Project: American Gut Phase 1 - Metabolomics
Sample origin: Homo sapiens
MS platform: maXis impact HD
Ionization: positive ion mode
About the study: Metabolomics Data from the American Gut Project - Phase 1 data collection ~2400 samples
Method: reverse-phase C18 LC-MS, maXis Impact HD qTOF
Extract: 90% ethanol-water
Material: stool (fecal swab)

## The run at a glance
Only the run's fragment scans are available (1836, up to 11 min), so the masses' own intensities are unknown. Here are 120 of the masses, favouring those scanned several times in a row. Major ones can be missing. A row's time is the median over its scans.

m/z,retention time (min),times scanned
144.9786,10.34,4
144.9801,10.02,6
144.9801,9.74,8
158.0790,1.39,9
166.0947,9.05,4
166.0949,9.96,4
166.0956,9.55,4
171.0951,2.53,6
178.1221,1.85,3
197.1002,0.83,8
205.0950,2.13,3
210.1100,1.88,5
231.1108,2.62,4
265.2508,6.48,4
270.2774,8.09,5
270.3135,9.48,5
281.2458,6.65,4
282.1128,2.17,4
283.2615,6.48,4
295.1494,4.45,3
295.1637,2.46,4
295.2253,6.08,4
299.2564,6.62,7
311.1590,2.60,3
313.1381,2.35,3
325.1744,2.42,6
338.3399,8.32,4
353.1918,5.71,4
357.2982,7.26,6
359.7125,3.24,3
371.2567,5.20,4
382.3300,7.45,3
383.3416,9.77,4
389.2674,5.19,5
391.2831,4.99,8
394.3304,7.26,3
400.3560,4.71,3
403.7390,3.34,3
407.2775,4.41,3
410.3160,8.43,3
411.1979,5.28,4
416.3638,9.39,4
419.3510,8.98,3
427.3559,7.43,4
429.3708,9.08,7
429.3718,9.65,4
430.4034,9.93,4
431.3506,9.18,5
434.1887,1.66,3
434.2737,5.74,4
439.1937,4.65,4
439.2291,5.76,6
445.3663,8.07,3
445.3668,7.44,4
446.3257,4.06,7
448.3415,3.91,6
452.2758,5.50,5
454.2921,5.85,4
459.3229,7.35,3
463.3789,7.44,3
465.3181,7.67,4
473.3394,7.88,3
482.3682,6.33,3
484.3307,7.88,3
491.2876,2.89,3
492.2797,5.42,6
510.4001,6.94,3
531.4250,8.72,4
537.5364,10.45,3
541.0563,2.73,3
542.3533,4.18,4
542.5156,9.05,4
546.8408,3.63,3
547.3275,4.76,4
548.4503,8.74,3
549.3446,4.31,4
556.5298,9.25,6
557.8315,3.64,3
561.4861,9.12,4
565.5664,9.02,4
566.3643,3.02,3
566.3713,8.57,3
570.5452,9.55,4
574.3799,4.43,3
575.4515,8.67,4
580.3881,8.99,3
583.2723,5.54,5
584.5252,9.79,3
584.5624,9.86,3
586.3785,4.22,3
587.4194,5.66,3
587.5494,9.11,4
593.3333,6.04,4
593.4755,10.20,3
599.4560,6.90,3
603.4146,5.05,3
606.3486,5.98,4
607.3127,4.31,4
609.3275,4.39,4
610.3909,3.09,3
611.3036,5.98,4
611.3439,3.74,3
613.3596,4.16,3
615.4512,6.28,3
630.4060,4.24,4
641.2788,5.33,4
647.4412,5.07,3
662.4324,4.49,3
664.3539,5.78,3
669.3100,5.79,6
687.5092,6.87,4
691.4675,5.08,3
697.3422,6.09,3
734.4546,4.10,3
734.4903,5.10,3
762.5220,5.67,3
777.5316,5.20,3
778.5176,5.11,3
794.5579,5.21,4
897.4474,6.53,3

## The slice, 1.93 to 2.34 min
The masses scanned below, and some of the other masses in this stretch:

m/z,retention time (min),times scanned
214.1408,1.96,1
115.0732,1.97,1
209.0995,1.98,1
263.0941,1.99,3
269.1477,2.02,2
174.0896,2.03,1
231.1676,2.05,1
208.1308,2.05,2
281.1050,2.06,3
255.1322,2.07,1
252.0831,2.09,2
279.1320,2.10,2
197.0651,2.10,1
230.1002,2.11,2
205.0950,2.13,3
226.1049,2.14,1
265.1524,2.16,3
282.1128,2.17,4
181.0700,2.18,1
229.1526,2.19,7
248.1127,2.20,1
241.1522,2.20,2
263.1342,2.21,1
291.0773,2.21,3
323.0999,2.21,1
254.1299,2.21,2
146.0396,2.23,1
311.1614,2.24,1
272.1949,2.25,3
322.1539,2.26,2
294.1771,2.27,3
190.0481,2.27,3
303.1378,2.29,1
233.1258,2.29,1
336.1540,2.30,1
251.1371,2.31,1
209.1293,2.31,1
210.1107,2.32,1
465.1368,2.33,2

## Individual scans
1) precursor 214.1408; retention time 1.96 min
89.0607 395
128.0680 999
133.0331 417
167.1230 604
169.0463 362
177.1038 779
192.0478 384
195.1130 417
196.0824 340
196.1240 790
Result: Best ion formula, uncertain: C11H20NO3+. This scan alone may not settle the call.

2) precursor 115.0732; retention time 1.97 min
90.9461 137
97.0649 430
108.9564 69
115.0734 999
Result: Best ion formula, uncertain: C6H11O2+.
Assigned peaks: 115.0734: precursor; 97.0649: C6H9O+ loss of H2O

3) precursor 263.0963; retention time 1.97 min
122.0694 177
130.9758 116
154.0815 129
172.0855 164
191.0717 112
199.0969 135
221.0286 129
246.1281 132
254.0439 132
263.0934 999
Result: Best ion formula, uncertain: C12H15N4OS+. This scan alone may not settle the call.

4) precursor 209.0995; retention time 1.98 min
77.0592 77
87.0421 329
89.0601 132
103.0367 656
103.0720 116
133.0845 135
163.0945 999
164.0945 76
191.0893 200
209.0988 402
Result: Ion formula C8H17O6+; adduct and structure open.
Assigned peaks: 209.0988: precursor; 191.0893: C8H15O5+ loss of H2O; 163.0945: C7H15O4+ loss of CH2O2; 133.0845: C6H13O3+ loss of C2H4O3; 103.0367: C4H7O3+; 89.0601: C4H9O2+; 87.0421: C4H7O2+; 77.0592: C3H9O2+

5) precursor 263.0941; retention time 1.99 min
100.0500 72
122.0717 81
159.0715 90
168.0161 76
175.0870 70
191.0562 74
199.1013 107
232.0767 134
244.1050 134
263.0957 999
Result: Best ion formula, uncertain: C12H15N4OS+. This scan alone may not settle the call.

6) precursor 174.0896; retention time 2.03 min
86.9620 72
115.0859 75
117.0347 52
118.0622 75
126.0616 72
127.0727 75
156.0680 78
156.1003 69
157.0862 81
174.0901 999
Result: Best ion formula, uncertain: C11H12NO+. This scan alone may not settle the call.

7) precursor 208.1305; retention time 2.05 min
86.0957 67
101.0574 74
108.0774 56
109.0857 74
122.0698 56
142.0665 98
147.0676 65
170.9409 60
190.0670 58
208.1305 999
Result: Best ion formula, uncertain: C12H18NO2+. This scan alone may not settle the call.

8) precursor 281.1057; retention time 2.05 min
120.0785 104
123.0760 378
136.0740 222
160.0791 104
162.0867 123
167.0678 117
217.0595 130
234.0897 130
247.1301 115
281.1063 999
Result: Best ion formula, uncertain: C12H17N4O2S+. This scan alone may not settle the call.

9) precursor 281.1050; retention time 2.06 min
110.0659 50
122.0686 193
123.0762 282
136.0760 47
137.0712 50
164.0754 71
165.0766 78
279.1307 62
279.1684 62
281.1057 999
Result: Best ion formula, uncertain: C12H17N4O2S+.

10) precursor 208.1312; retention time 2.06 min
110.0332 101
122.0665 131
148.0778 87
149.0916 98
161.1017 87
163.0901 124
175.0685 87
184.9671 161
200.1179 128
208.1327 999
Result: Best ion formula, uncertain: C12H18NO2+. This scan alone may not settle the call.

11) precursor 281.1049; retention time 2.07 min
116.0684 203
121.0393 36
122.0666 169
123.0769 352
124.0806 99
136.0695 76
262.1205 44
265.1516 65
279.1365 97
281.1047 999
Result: Best ion formula, uncertain: C12H17N4O2S+. This scan alone may not settle the call.
Assigned peaks: 281.1047: precursor; 121.0393: C6H5N2O+; 116.0684: C5H10NO2+
Ranked candidates for C12H16N4O2S [M+H]+: Cc1ncc(Cn2c(C)c(CCO)sc2=O)c(N)n1, p=24%; something else, p=76%

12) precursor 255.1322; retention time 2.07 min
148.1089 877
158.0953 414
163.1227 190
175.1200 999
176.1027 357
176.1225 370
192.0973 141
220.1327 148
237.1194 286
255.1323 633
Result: Tentatively pyrraline, NC(CCCCn1c(C=O)ccc1CO)C(=O)O (C12H18N2O4, [M+H]+).
Assigned peaks: 255.1323: precursor; 237.1194: C12H17N2O3+ loss of H2O; 175.1200: C11H15N2+ loss of CH4O4; 163.1227: C10H15N2+ loss of C2H4O4; 158.0953: C11H12N+
Ranked candidates for C12H18N2O4 [M+H]+: pyrraline, NC(CCCCn1c(C=O)ccc1CO)C(=O)O, p=60%; something else, p=40%

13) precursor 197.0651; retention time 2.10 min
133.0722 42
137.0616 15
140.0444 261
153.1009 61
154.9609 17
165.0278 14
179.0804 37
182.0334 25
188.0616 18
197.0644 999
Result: Best ion formula, uncertain: C7H9N4O3+.
Assigned peaks: 197.0644: precursor; 140.0444: C5H6N3O2+ loss of C2H3NO
Ranked candidates for C7H8N4O3 [M+H]+: 1,7-dimethyluric acid, Cn1c(=O)[nH]c2[nH]c(=O)n(C)c2c1=O, p=36%; something else, p=64%

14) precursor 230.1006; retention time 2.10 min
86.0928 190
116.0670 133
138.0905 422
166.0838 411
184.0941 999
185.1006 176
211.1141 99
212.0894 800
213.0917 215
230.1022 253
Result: Ion C10H16NO5+, likely [M+H]+ of C10H15NO5; structure open. Likely class: Carboxylic acids and derivatives. This scan alone may not settle the call.
Assigned peaks: 230.1022: precursor; 212.0894: C10H14NO4+ loss of H2O; 184.0941: C9H14NO3+ loss of CH2O2; 166.0838: C9H12NO2+ loss of CH2O2 + H2O; 138.0905: C8H12NO+ loss of C2H4O4
Ranked candidates for C10H15NO5 [M+H]+: 2-(2-oxopiperidin-1-yl)pentanedioic acid, O=C(O)CCC(C(=O)O)N1CCCCC1=O, p=36%; CC(C)C(C(=O)O)N1C(=O)CCC1C(=O)O (in silico), p=7%; something else, p=57%

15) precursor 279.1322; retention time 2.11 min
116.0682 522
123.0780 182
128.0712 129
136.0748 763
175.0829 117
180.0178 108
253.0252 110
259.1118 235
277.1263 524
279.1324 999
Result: Tentatively tyrosyl-proline, NC(Cc1ccc(O)cc1)C(=O)N1CCCC1C(=O)O or a related isomer (C14H18N2O4, [M+H]+). Likely class: Carboxylic acids and derivatives. This scan alone may not settle the call.
Assigned peaks: 279.1324: precursor; 136.0748: C8H10NO+; 123.0780: C8H11O+; 116.0682: C5H10NO2+
Ranked candidates for C14H18N2O4 [M+H]+: tyrosyl-proline, NC(Cc1ccc(O)cc1)C(=O)N1CCCC1C(=O)O, p=35%; something else, p=65%

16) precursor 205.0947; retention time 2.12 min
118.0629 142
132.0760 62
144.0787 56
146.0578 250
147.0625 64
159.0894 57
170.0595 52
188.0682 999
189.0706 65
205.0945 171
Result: Likely Tryptophan, NC(Cc1c[nH]c2ccccc12)C(=O)O (C11H12N2O2, [M+H]+). Likely class: Indoles and derivatives.
Assigned peaks: 205.0945: precursor; 188.0682: C11H10NO2+ loss of NH3; 170.0595: C11H8NO+ loss of H2O + NH3; 159.0894: C10H11N2+ tryptophan immonium; 146.0578: C9H8NO+ loss of C2H5NO; 144.0787: C10H10N+ loss of CH3NO2; 118.0629: C8H8N+ (*c1c[nH]c2ccccc12)
Ranked candidates for C11H12N2O2 [M+H]+: Tryptophan, NC(Cc1c[nH]c2ccccc12)C(=O)O, p=82%; something else, p=18%

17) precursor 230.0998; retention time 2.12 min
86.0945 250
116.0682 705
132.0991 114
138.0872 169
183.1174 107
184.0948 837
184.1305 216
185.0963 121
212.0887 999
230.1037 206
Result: Ion C10H16NO5+, likely [M+H]+ of C10H15NO5; structure open. Likely class: Carboxylic acids and derivatives. This scan alone may not settle the call.
Assigned peaks: 212.0887: C10H14NO4+ loss of H2O; 184.0948: C9H14NO3+ loss of CH2O2; 132.0991: C6H14NO2+ loss of C4H2O3; 116.0682: C5H10NO2+; 86.0945: C5H12N+
Ranked candidates for C10H15NO5 [M+H]+: 2-(2-oxopiperidin-1-yl)pentanedioic acid, O=C(O)CCC(C(=O)O)N1CCCCC1=O, p=36%; CC(C)C(C(=O)O)N1C(=O)CCC1C(=O)O (in silico), p=7%; something else, p=57%

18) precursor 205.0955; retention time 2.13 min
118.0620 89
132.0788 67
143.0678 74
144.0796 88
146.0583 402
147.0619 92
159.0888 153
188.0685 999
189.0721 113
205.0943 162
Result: [M+H]+ of C11H12N2O2. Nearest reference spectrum Tryptophan, NC(Cc1c[nH]c2ccccc12)C(=O)O; the fit is partial, so an isomer is as likely. The isomer O=C(O)CNCc1c[nH]c2ccccc12 fits about as well. Class: Organoheterocyclic compounds > Indoles and derivatives.
Assigned peaks: 205.0943: precursor; 188.0685: C11H10NO2+ loss of NH3; 159.0888: C10H11N2+ loss of CH2O2; 146.0583: C9H8NO+ loss of C2H5NO; 144.0796: C10H10N+ loss of CH3NO2; 132.0788: C9H10N+ loss of C2H3NO2

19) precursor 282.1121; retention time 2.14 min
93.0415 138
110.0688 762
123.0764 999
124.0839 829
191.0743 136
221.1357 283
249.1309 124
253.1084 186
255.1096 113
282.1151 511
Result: Formula candidates: C12H21NNaO3S+ 0.11. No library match.

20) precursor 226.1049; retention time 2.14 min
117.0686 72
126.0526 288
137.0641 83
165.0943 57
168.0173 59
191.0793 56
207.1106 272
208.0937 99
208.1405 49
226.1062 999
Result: Best ion formula, uncertain: C11H16NO4+. This scan alone may not settle the call.

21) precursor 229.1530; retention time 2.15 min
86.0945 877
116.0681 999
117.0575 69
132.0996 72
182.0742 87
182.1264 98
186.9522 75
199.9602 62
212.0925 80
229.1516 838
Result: Ion C11H21N2O3+, likely [M+H]+ of C11H20N2O3; structure open. Likely class: Carboxylic acids and derivatives.
Assigned peaks: 229.1516: precursor; 132.0996: C6H14NO2+ loss of C5H7NO; 116.0681: C5H10NO2+; 86.0945: C5H12N+
Ranked candidates for C11H20N2O3 [M+H]+: H-Ile-Pro-OH, CCC(C)C(N)C(=O)N1CCCC1C(=O)O, p=12%; Leucylproline, CC(C)CC(N)C(=O)N1CCCC1C(=O)O, p=10%; something else, p=78%

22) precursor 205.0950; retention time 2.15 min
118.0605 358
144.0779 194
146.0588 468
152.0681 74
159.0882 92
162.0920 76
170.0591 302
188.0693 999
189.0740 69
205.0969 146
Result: Likely Tryptophan, NC(Cc1c[nH]c2ccccc12)C(=O)O (C11H12N2O2, [M+H]+). Likely class: Indoles and derivatives.
Assigned peaks: 205.0969: precursor; 188.0693: C11H10NO2+ loss of NH3; 170.0591: C11H8NO+ loss of H2O + NH3; 152.0681: C8H10NO2+ loss of C3H3N; 146.0588: C9H8NO+ loss of C2H5NO; 144.0779: C10H10N+ loss of CH3NO2
Ranked candidates for C11H12N2O2 [M+H]+: Tryptophan, NC(Cc1c[nH]c2ccccc12)C(=O)O, p=90%; something else, p=10%

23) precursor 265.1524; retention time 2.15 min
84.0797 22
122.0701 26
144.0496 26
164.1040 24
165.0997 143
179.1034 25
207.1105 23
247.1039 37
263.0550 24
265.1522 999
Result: Ion formula C14H21N2O3+; adduct and structure open. This scan alone may not settle the call.

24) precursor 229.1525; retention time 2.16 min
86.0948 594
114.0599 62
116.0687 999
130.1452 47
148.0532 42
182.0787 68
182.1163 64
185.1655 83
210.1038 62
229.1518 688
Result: Ion C11H21N2O3+, likely [M+H]+ of C11H20N2O3; structure open. Likely class: Carboxylic acids and derivatives.
Assigned peaks: 229.1518: precursor; 182.1163: C10H16NO2+ loss of CH5NO; 116.0687: C5H10NO2+; 86.0948: C5H12N+
Ranked candidates for C11H20N2O3 [M+H]+: H-Ile-Pro-OH, CCC(C)C(N)C(=O)N1CCCC1C(=O)O, p=14%; Leucylproline, CC(C)CC(N)C(=O)N1CCCC1C(=O)O, p=9%; something else, p=77%

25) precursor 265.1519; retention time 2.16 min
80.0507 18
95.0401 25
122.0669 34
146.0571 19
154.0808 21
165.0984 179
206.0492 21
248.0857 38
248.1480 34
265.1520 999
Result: Best ion formula, uncertain: C14H21N2O3+. This scan alone may not settle the call.

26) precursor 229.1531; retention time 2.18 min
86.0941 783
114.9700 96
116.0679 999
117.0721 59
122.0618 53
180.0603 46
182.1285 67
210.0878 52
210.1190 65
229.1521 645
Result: Ion C11H21N2O3+, likely [M+H]+ of C11H20N2O3; structure open. Likely class: Carboxylic acids and derivatives.
Assigned peaks: 229.1521: precursor; 116.0679: C5H10NO2+; 86.0941: C5H12N+
Ranked candidates for C11H20N2O3 [M+H]+: H-Ile-Pro-OH, CCC(C)C(N)C(=O)N1CCCC1C(=O)O, p=15%; Leucylproline, CC(C)CC(N)C(=O)N1CCCC1C(=O)O, p=8%; something else, p=77%

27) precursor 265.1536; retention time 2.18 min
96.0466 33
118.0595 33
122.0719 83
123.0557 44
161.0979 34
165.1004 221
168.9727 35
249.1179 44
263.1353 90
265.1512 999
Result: Ion formula C14H21N2O3+; adduct and structure open. This scan alone may not settle the call.

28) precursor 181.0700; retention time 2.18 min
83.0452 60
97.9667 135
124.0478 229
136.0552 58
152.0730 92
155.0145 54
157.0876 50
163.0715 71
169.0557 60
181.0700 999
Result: Ion formula C7H9N4O2+; adduct and structure open. This scan alone may not settle the call.

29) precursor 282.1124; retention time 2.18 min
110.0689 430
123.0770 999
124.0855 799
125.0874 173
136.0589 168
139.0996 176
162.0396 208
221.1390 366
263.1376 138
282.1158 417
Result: No confident formula. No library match.

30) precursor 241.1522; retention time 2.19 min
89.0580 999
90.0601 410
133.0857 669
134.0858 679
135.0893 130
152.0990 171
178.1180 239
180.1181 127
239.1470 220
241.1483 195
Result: Small ions: 89.0580 C4H9O2+. Possible markers: 89.0580 (polyethylene glycol unit). No confident formula. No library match.

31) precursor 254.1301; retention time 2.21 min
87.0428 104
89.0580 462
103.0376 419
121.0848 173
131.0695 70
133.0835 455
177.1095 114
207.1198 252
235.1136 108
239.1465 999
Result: No confident formula. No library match.

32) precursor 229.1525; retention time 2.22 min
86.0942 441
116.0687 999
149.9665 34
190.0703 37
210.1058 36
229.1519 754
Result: Ion C11H21N2O3+, likely [M+H]+ of C11H20N2O3; structure open. Likely class: Carboxylic acids and derivatives. This scan alone may not settle the call.
Assigned peaks: 229.1519: precursor; 116.0687: C5H10NO2+; 86.0942: C5H12N+
Ranked candidates for C11H20N2O3 [M+H]+: H-Ile-Pro-OH, CCC(C)C(N)C(=O)N1CCCC1C(=O)O, p=9%; Leucylproline, CC(C)CC(N)C(=O)N1CCCC1C(=O)O, p=7%; something else, p=84%

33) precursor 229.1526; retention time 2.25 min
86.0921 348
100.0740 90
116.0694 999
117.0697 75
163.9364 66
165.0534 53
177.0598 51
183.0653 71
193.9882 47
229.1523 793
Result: Ion C11H21N2O3+, likely [M+H]+ of C11H20N2O3; structure open. Likely class: Carboxylic acids and derivatives. This scan alone may not settle the call.
Assigned peaks: 229.1523: precursor; 117.0697: C9H9+; 116.0694: C5H10NO2+; 100.0740: C5H10NO+

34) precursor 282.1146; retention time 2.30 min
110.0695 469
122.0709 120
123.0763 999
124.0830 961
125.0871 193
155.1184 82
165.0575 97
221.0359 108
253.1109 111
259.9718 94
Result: No confident formula. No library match.

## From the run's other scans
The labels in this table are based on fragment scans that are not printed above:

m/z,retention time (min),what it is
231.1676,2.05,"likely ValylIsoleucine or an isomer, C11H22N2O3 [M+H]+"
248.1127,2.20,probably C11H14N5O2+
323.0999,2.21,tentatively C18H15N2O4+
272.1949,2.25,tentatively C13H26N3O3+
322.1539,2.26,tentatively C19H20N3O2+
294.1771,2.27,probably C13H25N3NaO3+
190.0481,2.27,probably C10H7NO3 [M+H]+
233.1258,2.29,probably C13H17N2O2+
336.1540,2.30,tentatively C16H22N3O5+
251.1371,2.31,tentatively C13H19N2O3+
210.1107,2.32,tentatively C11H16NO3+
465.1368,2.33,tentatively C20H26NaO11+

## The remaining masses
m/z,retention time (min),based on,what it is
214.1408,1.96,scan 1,tentatively C11H20NO3+
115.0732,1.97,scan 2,tentatively C6H11O2+
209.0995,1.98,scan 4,C8H17O6+
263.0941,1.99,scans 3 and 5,tentatively C12H15N4OS+
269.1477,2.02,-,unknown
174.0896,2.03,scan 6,tentatively C11H12NO+
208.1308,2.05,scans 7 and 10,tentatively C12H18NO2+
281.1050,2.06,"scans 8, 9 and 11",tentatively C12H17N4O2S+
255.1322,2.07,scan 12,"tentatively pyrraline, C12H18N2O4 [M+H]+"
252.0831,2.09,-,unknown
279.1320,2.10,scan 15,"tentatively tyrosyl-proline or an isomer, C14H18N2O4 [M+H]+"
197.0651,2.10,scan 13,tentatively C7H9N4O3+
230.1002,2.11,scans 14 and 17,probably C10H15NO5 [M+H]+
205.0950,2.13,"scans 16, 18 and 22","likely Tryptophan, C11H12N2O2 [M+H]+"
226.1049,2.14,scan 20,tentatively C11H16NO4+
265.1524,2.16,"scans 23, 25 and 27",probably C14H21N2O3+
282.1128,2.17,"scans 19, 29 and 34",unknown
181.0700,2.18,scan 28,probably C7H9N4O2+
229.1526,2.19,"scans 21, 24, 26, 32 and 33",probably C11H20N2O3 [M+H]+
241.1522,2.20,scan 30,unknown
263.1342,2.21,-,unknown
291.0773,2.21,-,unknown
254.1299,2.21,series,"probably a PEG-type polymer or detergent, in a series 44.026 Da apart in neutral mass"
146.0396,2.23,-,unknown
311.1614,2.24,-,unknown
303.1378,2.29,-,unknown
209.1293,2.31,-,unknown